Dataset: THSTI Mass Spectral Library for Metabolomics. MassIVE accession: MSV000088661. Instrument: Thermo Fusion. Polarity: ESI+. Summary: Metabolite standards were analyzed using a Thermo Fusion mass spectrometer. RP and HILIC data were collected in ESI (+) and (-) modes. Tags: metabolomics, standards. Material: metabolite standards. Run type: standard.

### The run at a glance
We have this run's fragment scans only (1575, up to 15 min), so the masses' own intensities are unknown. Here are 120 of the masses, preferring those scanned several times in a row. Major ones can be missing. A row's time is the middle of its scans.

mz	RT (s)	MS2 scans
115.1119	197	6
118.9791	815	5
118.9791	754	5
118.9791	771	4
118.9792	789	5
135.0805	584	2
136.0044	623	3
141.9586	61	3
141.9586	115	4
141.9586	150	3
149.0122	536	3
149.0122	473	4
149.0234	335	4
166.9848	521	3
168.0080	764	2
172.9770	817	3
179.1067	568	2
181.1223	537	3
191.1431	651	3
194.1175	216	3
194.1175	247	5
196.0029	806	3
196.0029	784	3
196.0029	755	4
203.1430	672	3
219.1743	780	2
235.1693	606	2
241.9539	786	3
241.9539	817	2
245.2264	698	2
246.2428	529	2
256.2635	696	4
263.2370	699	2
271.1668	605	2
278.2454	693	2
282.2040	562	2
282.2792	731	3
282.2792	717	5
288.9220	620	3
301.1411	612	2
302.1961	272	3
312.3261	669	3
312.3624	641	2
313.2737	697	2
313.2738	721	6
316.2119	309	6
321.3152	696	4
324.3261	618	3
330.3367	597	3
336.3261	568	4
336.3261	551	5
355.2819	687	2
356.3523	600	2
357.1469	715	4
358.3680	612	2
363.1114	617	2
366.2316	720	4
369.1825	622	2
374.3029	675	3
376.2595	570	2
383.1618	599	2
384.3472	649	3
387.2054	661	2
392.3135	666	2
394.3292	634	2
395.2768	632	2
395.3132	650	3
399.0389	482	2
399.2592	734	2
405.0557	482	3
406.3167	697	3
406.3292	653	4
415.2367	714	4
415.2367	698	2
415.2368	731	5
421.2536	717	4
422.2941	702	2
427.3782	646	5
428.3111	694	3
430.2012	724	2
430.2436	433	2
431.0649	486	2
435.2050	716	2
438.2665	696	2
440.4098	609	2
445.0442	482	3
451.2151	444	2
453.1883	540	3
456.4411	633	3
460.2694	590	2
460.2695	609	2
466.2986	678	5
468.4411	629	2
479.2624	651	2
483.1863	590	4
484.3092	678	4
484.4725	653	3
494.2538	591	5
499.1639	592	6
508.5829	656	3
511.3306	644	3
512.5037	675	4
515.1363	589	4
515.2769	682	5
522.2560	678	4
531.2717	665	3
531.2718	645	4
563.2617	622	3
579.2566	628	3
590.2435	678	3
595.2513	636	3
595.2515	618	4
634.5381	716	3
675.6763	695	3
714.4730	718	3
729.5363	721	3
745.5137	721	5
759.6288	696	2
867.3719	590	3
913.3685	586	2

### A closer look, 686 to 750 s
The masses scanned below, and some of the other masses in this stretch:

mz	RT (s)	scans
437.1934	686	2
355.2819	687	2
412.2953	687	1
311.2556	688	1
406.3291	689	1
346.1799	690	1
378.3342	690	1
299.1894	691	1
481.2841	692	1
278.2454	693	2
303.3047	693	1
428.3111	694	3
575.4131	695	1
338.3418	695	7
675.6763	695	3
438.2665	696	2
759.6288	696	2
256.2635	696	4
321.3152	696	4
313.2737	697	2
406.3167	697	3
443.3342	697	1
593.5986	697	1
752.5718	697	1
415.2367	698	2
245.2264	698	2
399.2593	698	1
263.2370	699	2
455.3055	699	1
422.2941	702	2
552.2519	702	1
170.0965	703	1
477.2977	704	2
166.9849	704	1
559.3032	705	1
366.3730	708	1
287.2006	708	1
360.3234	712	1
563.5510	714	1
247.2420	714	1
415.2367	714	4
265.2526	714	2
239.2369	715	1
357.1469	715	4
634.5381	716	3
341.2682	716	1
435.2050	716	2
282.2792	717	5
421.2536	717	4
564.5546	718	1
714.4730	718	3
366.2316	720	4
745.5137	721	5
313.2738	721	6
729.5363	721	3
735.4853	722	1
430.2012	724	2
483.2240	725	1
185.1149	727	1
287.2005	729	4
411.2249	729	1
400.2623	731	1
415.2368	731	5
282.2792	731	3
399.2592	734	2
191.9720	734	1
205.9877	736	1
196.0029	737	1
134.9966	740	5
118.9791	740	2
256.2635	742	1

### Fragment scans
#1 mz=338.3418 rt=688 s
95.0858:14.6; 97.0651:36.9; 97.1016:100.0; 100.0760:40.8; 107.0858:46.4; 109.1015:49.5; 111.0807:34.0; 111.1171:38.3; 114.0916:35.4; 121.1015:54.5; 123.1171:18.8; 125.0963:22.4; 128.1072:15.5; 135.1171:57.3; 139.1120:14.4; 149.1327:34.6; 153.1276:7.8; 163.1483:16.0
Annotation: Ion formula C22H44NO+; adduct and structure open. Likely class: Fatty Acyls. Possibly formed in the source.
Assigned peaks:
m/z 95.0858 C7H11+
m/z 97.0651 C6H9O+
m/z 97.1016 C7H13+
m/z 100.0760 C5H10NO+
m/z 107.0858 C8H11+
m/z 109.1015 C8H13+
m/z 111.0807 C7H11O+
m/z 111.1171 C8H15+
m/z 114.0916 C6H12NO+
m/z 121.1015 C9H13+
m/z 123.1171 C9H15+
m/z 125.0963 C8H13O+
m/z 128.1072 C7H14NO+
m/z 135.1171 C10H15+
m/z 139.1120 C9H15O+
m/z 149.1327 C11H17+
m/z 153.1276 C10H17O+
m/z 163.1483 C12H19+

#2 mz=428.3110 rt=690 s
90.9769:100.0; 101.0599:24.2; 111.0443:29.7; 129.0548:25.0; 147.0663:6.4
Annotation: By mass alone: 147.0663 C7H7N4+, 129.0548 C6H9O3+, 111.0443 C6H7O2+, 101.0599 C5H9O2+. No confident formula. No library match.

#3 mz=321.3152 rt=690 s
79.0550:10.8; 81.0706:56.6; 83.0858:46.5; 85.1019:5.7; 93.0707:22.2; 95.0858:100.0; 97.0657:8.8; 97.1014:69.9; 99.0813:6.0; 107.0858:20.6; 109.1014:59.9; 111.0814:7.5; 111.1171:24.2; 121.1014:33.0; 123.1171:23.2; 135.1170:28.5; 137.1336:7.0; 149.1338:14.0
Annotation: Ion formula C22H41O+; adduct and structure open. Likely class: Fatty Acyls. Possibly formed in the source.
Assigned peaks:
m/z 79.0550 C6H7+
m/z 81.0706 C6H9+
m/z 83.0858 C6H11+
m/z 85.1019 C6H13+
m/z 93.0707 C7H9+
m/z 95.0858 C7H11+
m/z 97.0657 C6H9O+
m/z 97.1014 C7H13+
m/z 99.0813 C6H11O+
m/z 107.0858 C8H11+
m/z 109.1014 C8H13+
m/z 111.0814 C7H11O+
m/z 111.1171 C8H15+
m/z 121.1014 C9H13+
m/z 123.1171 C9H15+
m/z 135.1170 C10H15+
m/z 137.1336 C10H17+

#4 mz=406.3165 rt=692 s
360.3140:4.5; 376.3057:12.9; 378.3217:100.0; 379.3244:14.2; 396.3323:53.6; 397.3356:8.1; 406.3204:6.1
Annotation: Neutral losses: CO to 378.3217, CH2O to 376.3057. No confident formula. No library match.

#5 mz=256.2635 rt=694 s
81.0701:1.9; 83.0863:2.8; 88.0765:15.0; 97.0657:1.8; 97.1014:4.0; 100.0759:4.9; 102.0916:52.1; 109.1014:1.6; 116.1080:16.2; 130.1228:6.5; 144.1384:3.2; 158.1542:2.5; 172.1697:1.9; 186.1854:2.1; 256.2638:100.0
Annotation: Ion formula C16H34NO+; adduct and structure open. Likely class: Fatty Acyls.
Assigned peaks:
m/z 83.0863 C6H11+
m/z 88.0765 C4H10NO+
m/z 97.1014 C7H13+
m/z 100.0759 C5H10NO+
m/z 102.0916 C5H12NO+
m/z 116.1080 C6H14NO+
m/z 130.1228 C7H16NO+
m/z 144.1384 C8H18NO+
m/z 158.1542 C9H20NO+
m/z 186.1854 C11H24NO+
m/z 256.2638 precursor

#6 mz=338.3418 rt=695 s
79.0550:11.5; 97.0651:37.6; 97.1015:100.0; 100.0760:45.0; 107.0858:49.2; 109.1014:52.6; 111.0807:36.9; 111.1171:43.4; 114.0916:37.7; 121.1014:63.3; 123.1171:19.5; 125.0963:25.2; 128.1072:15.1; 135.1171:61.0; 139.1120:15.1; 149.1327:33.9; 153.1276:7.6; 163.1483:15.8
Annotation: Ion formula C22H44NO+; adduct and structure open. Likely class: Fatty Acyls. Possibly formed in the source.
Assigned peaks:
m/z 79.0550 C6H7+
m/z 97.0651 C6H9O+
m/z 97.1015 C7H13+
m/z 100.0760 C5H10NO+
m/z 107.0858 C8H11+
m/z 109.1014 C8H13+
m/z 111.0807 C7H11O+
m/z 111.1171 C8H15+
m/z 114.0916 C6H12NO+
m/z 121.1014 C9H13+
m/z 123.1171 C9H15+
m/z 125.0963 C8H13O+
m/z 128.1072 C7H14NO+
m/z 135.1171 C10H15+
m/z 139.1120 C9H15O+
m/z 149.1327 C11H17+
m/z 153.1276 C10H17O+
m/z 163.1483 C12H19+

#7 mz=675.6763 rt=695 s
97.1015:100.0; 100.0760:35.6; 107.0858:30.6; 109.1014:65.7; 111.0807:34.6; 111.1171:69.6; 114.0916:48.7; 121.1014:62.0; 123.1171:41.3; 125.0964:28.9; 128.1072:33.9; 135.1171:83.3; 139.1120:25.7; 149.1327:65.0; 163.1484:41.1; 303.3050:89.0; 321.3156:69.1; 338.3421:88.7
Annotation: Ion formula C44H87N2O2+; adduct and structure open. Likely class: Fatty Acyls.
Assigned peaks:
m/z 97.1015 C7H13+
m/z 100.0760 C5H10NO+
m/z 107.0858 C8H11+
m/z 109.1014 C8H13+
m/z 111.0807 C7H11O+
m/z 111.1171 C8H15+
m/z 114.0916 C6H12NO+
m/z 121.1014 C9H13+
m/z 123.1171 C9H15+
m/z 125.0964 C8H13O+
m/z 128.1072 C7H14NO+
m/z 135.1171 C10H15+
m/z 139.1120 C9H15O+
m/z 149.1327 C11H17+
m/z 163.1484 C12H19+
m/z 303.3050 C22H39+
m/z 321.3156 C22H41O+
m/z 338.3421 C22H44NO+

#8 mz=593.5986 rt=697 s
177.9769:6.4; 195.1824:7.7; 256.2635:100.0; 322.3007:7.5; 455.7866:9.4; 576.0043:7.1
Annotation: Best ion formula, uncertain: C38H77N2O2+.
Assigned peaks:
m/z 256.2635 C16H34NO+

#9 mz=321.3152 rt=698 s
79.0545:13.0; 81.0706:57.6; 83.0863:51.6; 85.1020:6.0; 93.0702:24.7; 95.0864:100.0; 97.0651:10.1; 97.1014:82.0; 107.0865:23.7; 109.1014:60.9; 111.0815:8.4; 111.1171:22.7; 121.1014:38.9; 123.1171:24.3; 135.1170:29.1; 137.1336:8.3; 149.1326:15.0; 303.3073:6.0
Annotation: Ion formula C22H41O+; adduct and structure open. Likely class: Fatty Acyls. Possibly formed in the source.
Assigned peaks:
m/z 79.0545 C6H7+
m/z 81.0706 C6H9+
m/z 83.0863 C6H11+
m/z 85.1020 C6H13+
m/z 93.0702 C7H9+
m/z 95.0864 C7H11+
m/z 97.0651 C6H9O+
m/z 97.1014 C7H13+
m/z 107.0865 C8H11+
m/z 109.1014 C8H13+
m/z 111.0815 C7H11O+
m/z 111.1171 C8H15+
m/z 121.1014 C9H13+
m/z 123.1171 C9H15+
m/z 135.1170 C10H15+
m/z 137.1336 C10H17+
m/z 149.1326 C11H17+

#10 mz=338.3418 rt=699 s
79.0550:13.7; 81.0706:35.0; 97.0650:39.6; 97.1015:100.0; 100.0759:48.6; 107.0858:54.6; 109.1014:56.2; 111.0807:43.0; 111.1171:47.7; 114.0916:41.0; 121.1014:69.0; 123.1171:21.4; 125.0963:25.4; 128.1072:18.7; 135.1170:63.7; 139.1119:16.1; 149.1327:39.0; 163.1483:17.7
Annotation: Ion formula C22H44NO+; adduct and structure open. Likely class: Fatty Acyls. Possibly formed in the source.
Assigned peaks:
m/z 79.0550 C6H7+
m/z 81.0706 C6H9+
m/z 97.0650 C6H9O+
m/z 97.1015 C7H13+
m/z 100.0759 C5H10NO+
m/z 107.0858 C8H11+
m/z 109.1014 C8H13+
m/z 111.0807 C7H11O+
m/z 111.1171 C8H15+
m/z 114.0916 C6H12NO+
m/z 121.1014 C9H13+
m/z 123.1171 C9H15+
m/z 125.0963 C8H13O+
m/z 128.1072 C7H14NO+
m/z 135.1170 C10H15+
m/z 139.1119 C9H15O+
m/z 149.1327 C11H17+
m/z 163.1483 C12H19+

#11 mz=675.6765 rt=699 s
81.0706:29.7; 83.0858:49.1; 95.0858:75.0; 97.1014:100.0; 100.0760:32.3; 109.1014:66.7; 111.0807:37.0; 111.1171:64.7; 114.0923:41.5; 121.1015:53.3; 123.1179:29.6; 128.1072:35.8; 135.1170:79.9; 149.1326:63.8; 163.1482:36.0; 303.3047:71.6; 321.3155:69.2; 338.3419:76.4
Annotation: Ion formula C44H87N2O2+; adduct and structure open. Likely class: Fatty Acyls.
Assigned peaks:
m/z 81.0706 C6H9+
m/z 83.0858 C6H11+
m/z 95.0858 C7H11+
m/z 97.1014 C7H13+
m/z 100.0760 C5H10NO+
m/z 109.1014 C8H13+
m/z 111.0807 C7H11O+
m/z 111.1171 C8H15+
m/z 114.0923 C6H12NO+
m/z 121.1015 C9H13+
m/z 123.1179 C9H15+
m/z 128.1072 C7H14NO+
m/z 135.1170 C10H15+
m/z 149.1326 C11H17+
m/z 163.1482 C12H19+
m/z 303.3047 C22H39+
m/z 321.3155 C22H41O+
m/z 338.3419 C22H44NO+

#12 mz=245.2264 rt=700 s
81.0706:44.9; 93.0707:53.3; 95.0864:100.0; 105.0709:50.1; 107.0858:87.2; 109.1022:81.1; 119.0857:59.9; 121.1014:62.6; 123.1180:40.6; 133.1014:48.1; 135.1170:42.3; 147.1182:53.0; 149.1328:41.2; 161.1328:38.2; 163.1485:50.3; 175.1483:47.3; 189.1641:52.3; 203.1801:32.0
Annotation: Ion formula C18H29+; adduct and structure open.
Assigned peaks:
m/z 81.0706 C6H9+
m/z 93.0707 C7H9+
m/z 95.0864 C7H11+
m/z 105.0709 C8H9+
m/z 107.0858 C8H11+
m/z 109.1022 C8H13+
m/z 119.0857 C9H11+
m/z 121.1014 C9H13+
m/z 123.1180 C9H15+
m/z 133.1014 C10H13+
m/z 135.1170 C10H15+
m/z 149.1328 C11H17+
m/z 161.1328 C12H17+
m/z 163.1485 C12H19+
m/z 175.1483 C13H19+
m/z 189.1641 C14H21+
m/z 203.1801 C15H23+

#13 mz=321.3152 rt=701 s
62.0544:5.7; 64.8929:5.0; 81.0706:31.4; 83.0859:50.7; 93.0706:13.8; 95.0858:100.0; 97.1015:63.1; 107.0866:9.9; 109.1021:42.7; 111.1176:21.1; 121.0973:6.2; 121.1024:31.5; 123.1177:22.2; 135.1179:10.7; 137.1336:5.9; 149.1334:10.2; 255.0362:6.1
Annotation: Ion formula C22H41O+; adduct and structure open. Likely class: Fatty Acyls. Possibly formed in the source.
Assigned peaks:
m/z 81.0706 C6H9+
m/z 83.0859 C6H11+
m/z 93.0706 C7H9+
m/z 95.0858 C7H11+
m/z 97.1015 C7H13+
m/z 107.0866 C8H11+
m/z 109.1021 C8H13+
m/z 111.1176 C8H15+
m/z 121.1024 C9H13+
m/z 123.1177 C9H15+
m/z 135.1179 C10H15+
m/z 137.1336 C10H17+
m/z 149.1334 C11H17+

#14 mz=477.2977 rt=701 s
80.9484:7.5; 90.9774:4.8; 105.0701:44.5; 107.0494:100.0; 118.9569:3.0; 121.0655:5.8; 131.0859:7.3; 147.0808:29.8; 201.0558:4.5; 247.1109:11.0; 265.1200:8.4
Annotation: By mass alone: 131.0859 C10H11+, 107.0494 C7H7O+, 105.0701 C8H9+. No confident formula. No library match.

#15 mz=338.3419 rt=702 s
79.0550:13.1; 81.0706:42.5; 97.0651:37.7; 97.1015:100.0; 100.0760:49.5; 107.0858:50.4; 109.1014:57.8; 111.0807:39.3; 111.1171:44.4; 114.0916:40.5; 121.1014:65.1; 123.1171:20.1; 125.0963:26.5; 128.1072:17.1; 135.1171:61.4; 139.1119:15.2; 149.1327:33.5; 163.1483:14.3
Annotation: Ion formula C22H44NO+; adduct and structure open. Likely class: Fatty Acyls. Possibly formed in the source.
Assigned peaks:
m/z 79.0550 C6H7+
m/z 81.0706 C6H9+
m/z 97.0651 C6H9O+
m/z 97.1015 C7H13+
m/z 100.0760 C5H10NO+
m/z 107.0858 C8H11+
m/z 109.1014 C8H13+
m/z 111.0807 C7H11O+
m/z 111.1171 C8H15+
m/z 114.0916 C6H12NO+
m/z 121.1014 C9H13+
m/z 123.1171 C9H15+
m/z 125.0963 C8H13O+
m/z 128.1072 C7H14NO+
m/z 135.1171 C10H15+
m/z 139.1119 C9H15O+
m/z 149.1327 C11H17+
m/z 163.1483 C12H19+

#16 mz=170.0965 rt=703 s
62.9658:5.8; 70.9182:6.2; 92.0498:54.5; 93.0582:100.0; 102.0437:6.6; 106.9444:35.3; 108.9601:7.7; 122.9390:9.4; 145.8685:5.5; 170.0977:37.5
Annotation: Ion formula C12H12N+; adduct and structure open. Likely class: Benzene and substituted derivatives.
Assigned peaks:
m/z 92.0498 C6H6N+
m/z 93.0582 C6H7N+•
m/z 170.0977 precursor

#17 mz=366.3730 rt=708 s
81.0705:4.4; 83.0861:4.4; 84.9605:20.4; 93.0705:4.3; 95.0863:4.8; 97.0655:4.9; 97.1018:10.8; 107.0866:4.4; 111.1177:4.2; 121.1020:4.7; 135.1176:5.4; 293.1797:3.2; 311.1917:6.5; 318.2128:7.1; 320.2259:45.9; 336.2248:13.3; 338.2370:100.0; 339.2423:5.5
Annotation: Ion formula C24H48NO+; adduct and structure open. A better scan would help confirm this. Some main peaks are unassigned, so the spectrum may be mixed.

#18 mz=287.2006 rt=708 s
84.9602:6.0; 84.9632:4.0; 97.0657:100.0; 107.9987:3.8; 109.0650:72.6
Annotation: Likely 4-Androstene-3,17-dione, CC12CCC3C(CCC4=CC(=O)CCC43C)C1CCC2=O or a close isomer (C19H26O2, [M+H]+). Likely class: Steroids and steroid derivatives.
Possible structures for C19H26O2 [M+H]+ (probability):
4-Androstene-3,17-dione, CC12CCC3C(CCC4=CC(=O)CCC43C)C1CCC2=O: 0.11
CC1C(=O)CCC2C1CC1C2CCC2=CC(=O)CCC21C: 0.05
other: 0.84
Assigned peaks:
m/z 97.0657 C6H9O+
m/z 109.0650 C7H9O+

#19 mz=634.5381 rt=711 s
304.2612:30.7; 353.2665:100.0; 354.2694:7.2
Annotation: Formula candidates: C37H73NNaO5+, score 0.09. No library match.

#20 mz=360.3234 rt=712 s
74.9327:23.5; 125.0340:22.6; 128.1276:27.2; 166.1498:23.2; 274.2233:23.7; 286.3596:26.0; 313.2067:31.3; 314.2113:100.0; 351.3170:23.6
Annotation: Ion formula C22H43NNaO+; adduct and structure open. Another ion of the same compound would help confirm this. Some main peaks are unassigned, so the spectrum may be mixed.

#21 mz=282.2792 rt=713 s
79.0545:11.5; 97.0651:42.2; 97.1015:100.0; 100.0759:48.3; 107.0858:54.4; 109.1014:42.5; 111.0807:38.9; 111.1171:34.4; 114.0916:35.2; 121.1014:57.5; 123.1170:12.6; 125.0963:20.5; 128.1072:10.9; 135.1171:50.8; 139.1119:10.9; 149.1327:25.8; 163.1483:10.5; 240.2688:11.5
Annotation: Ion formula C18H36NO+; adduct and structure open. Likely class: Fatty Acyls. Possibly formed in the source.
Assigned peaks:
m/z 79.0545 C6H7+
m/z 97.0651 C6H9O+
m/z 97.1015 C7H13+
m/z 100.0759 C5H10NO+
m/z 107.0858 C8H11+
m/z 109.1014 C8H13+
m/z 111.0807 C7H11O+
m/z 111.1171 C8H15+
m/z 114.0916 C6H12NO+
m/z 121.1014 C9H13+
m/z 123.1170 C9H15+
m/z 125.0963 C8H13O+
m/z 128.1072 C7H14NO+
m/z 135.1171 C10H15+
m/z 139.1119 C9H15O+
m/z 149.1327 C11H17+
m/z 240.2688 C16H34N+

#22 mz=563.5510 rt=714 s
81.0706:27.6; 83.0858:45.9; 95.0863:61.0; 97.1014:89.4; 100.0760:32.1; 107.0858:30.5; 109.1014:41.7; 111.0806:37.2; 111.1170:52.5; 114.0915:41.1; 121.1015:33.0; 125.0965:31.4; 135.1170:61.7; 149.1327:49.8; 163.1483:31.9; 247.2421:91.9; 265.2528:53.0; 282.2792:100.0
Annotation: Ion formula C36H71N2O2+; adduct and structure open. Likely class: Fatty Acyls.
Assigned peaks:
m/z 81.0706 C6H9+
m/z 83.0858 C6H11+
m/z 95.0863 C7H11+
m/z 97.1014 C7H13+
m/z 100.0760 C5H10NO+
m/z 107.0858 C8H11+
m/z 109.1014 C8H13+
m/z 111.0806 C7H11O+
m/z 111.1170 C8H15+
m/z 114.0915 C6H12NO+
m/z 121.1015 C9H13+
m/z 125.0965 C8H13O+
m/z 135.1170 C10H15+
m/z 149.1327 C11H17+
m/z 163.1483 C12H19+
m/z 247.2421 C18H31+
m/z 265.2528 C18H33O+
m/z 282.2792 C18H36NO+

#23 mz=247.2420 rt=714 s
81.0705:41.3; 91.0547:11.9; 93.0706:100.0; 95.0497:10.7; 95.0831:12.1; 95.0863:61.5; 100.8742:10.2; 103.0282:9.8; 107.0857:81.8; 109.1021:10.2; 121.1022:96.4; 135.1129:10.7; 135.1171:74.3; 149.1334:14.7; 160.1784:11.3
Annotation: Ion formula C18H31+; adduct and structure open.
Assigned peaks:
m/z 81.0705 C6H9+
m/z 91.0547 C7H7+
m/z 93.0706 C7H9+
m/z 95.0863 C7H11+
m/z 107.0857 C8H11+
m/z 109.1021 C8H13+
m/z 121.1022 C9H13+
m/z 135.1171 C10H15+
m/z 149.1334 C11H17+

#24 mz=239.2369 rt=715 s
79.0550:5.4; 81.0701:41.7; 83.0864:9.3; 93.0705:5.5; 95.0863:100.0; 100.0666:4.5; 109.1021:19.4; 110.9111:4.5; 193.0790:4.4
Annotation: Ion formula C16H31O+; adduct and structure open. Likely class: Fatty Acyls.
Assigned peaks:
m/z 79.0550 C6H7+
m/z 81.0701 C6H9+
m/z 83.0864 C6H11+
m/z 93.0705 C7H9+
m/z 95.0863 C7H11+
m/z 109.1021 C8H13+

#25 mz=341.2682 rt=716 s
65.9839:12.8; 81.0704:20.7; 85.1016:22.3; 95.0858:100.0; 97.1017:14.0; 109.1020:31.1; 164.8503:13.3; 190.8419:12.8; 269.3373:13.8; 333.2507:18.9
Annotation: Best ion formula, uncertain: C20H37O4+.
Assigned peaks:
m/z 81.0704 C6H9+
m/z 85.1016 C6H13+
m/z 95.0858 C7H11+
m/z 97.1017 C7H13+
m/z 109.1020 C8H13+

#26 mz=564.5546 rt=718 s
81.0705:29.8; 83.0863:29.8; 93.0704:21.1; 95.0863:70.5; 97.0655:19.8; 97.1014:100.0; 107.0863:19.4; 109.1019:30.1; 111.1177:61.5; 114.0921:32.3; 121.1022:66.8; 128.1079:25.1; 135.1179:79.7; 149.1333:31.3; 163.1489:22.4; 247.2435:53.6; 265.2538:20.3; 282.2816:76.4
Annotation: Ion formula C36H71N2O2+; adduct and structure open. What was isolated is the M+1 isotope of that ion.

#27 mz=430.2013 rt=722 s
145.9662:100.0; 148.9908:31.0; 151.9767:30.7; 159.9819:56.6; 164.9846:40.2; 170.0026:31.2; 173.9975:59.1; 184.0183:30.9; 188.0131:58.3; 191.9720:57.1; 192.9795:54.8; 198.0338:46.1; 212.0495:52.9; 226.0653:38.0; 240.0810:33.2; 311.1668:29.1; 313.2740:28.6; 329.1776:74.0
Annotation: No confident formula. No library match.

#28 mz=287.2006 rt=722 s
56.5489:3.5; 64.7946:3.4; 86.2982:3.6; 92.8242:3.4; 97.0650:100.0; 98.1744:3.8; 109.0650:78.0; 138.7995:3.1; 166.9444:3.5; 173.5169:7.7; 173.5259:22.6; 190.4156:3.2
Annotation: [M+H]+ of C19H26O2; a weak lead is 4-Androstene-3,17-dione, CC12CCC3C(CCC4=CC(=O)CCC43C)C1CCC2=O or something close to it. Likely class: Steroids and steroid derivatives.
Possible structures (probability):
4-Androstene-3,17-dione, CC12CCC3C(CCC4=CC(=O)CCC43C)C1CCC2=O as [M+H]+: 0.48
15-Hydroxytestosterone, CC12CCC(=O)C=C1CCC1C2CCC2(C)C(O)CC(O)C12 as [M+H-H2O]+: 0.07
CC1C(=O)CCC2C1CC1C2CCC2=CC(=O)CCC21C as [M+H]+: 0.06
other: 0.39
Assigned peaks:
m/z 97.0650 C6H9O+
m/z 109.0650 C7H9O+

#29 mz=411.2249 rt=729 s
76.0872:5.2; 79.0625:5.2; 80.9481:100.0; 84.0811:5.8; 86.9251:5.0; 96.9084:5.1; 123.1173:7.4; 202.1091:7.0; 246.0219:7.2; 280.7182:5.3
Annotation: By mass alone: 123.1173 C9H15+, 84.0811 C5H10N+, 76.0872 C2H10N3+. No confident formula. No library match.

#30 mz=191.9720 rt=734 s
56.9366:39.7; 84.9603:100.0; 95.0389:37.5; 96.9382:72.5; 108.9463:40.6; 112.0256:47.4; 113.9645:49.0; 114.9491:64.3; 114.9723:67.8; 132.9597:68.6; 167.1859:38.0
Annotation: Reads as inorganic or metal-containing ion.

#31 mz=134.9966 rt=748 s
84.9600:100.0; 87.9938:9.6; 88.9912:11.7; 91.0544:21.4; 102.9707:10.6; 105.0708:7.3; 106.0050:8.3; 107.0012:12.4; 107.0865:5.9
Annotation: Likely calcium adduct ion: CaC2H7O4+.

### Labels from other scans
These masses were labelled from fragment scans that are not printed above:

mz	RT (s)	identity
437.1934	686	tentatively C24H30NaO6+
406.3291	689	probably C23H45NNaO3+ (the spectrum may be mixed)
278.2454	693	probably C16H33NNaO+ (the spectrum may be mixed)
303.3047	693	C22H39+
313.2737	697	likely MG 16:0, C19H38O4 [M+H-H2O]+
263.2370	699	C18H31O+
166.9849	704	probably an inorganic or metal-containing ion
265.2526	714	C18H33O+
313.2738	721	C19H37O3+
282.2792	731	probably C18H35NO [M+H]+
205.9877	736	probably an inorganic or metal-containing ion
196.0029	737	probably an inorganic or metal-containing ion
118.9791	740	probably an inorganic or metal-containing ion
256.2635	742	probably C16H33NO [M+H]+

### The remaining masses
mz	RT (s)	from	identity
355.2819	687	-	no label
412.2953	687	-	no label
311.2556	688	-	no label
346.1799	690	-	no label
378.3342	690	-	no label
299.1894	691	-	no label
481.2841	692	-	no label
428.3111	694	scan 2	no label
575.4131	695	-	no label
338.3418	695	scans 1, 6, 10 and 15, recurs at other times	C22H44NO+ (perhaps background, or a peak's tail)
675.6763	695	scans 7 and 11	C44H87N2O2+
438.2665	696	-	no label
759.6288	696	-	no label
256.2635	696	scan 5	C16H34NO+
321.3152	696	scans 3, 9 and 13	C22H41O+
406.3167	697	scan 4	no label
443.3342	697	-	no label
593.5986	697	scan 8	tentatively C38H77N2O2+
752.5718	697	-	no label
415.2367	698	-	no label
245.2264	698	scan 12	C18H29+
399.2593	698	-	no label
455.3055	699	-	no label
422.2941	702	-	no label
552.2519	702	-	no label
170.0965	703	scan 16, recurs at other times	C12H12N+ (perhaps background, or a peak's tail)
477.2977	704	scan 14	no label
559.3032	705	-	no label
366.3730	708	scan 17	probably C24H48NO+ (the spectrum may be mixed)
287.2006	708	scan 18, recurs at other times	likely 4-Androstene-3,17-dione or an isomer, C19H26O2 [M+H]+ (perhaps background, or a peak's tail)
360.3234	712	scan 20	probably C22H43NNaO+ (the spectrum may be mixed)
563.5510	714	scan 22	C36H71N2O2+
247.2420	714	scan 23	C18H31+
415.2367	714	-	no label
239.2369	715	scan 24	C16H31O+
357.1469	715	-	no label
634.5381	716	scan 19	no label
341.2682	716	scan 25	tentatively C20H37O4+
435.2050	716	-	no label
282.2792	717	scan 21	C18H36NO+
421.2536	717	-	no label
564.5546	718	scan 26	perhaps an isotope peak of C36H71N2O2+
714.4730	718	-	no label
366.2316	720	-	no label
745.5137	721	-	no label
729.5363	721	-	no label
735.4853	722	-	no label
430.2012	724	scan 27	no label
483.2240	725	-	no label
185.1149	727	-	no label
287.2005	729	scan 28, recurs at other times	tentatively 4-Androstene-3,17-dione or an isomer, C19H26O2 [M+H]+ (perhaps background, or a peak's tail)
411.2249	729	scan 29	no label
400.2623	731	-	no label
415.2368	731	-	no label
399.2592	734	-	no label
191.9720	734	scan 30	probably an inorganic or metal-containing ion
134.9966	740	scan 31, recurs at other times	probably a calcium adduct ion (perhaps background, or a peak's tail)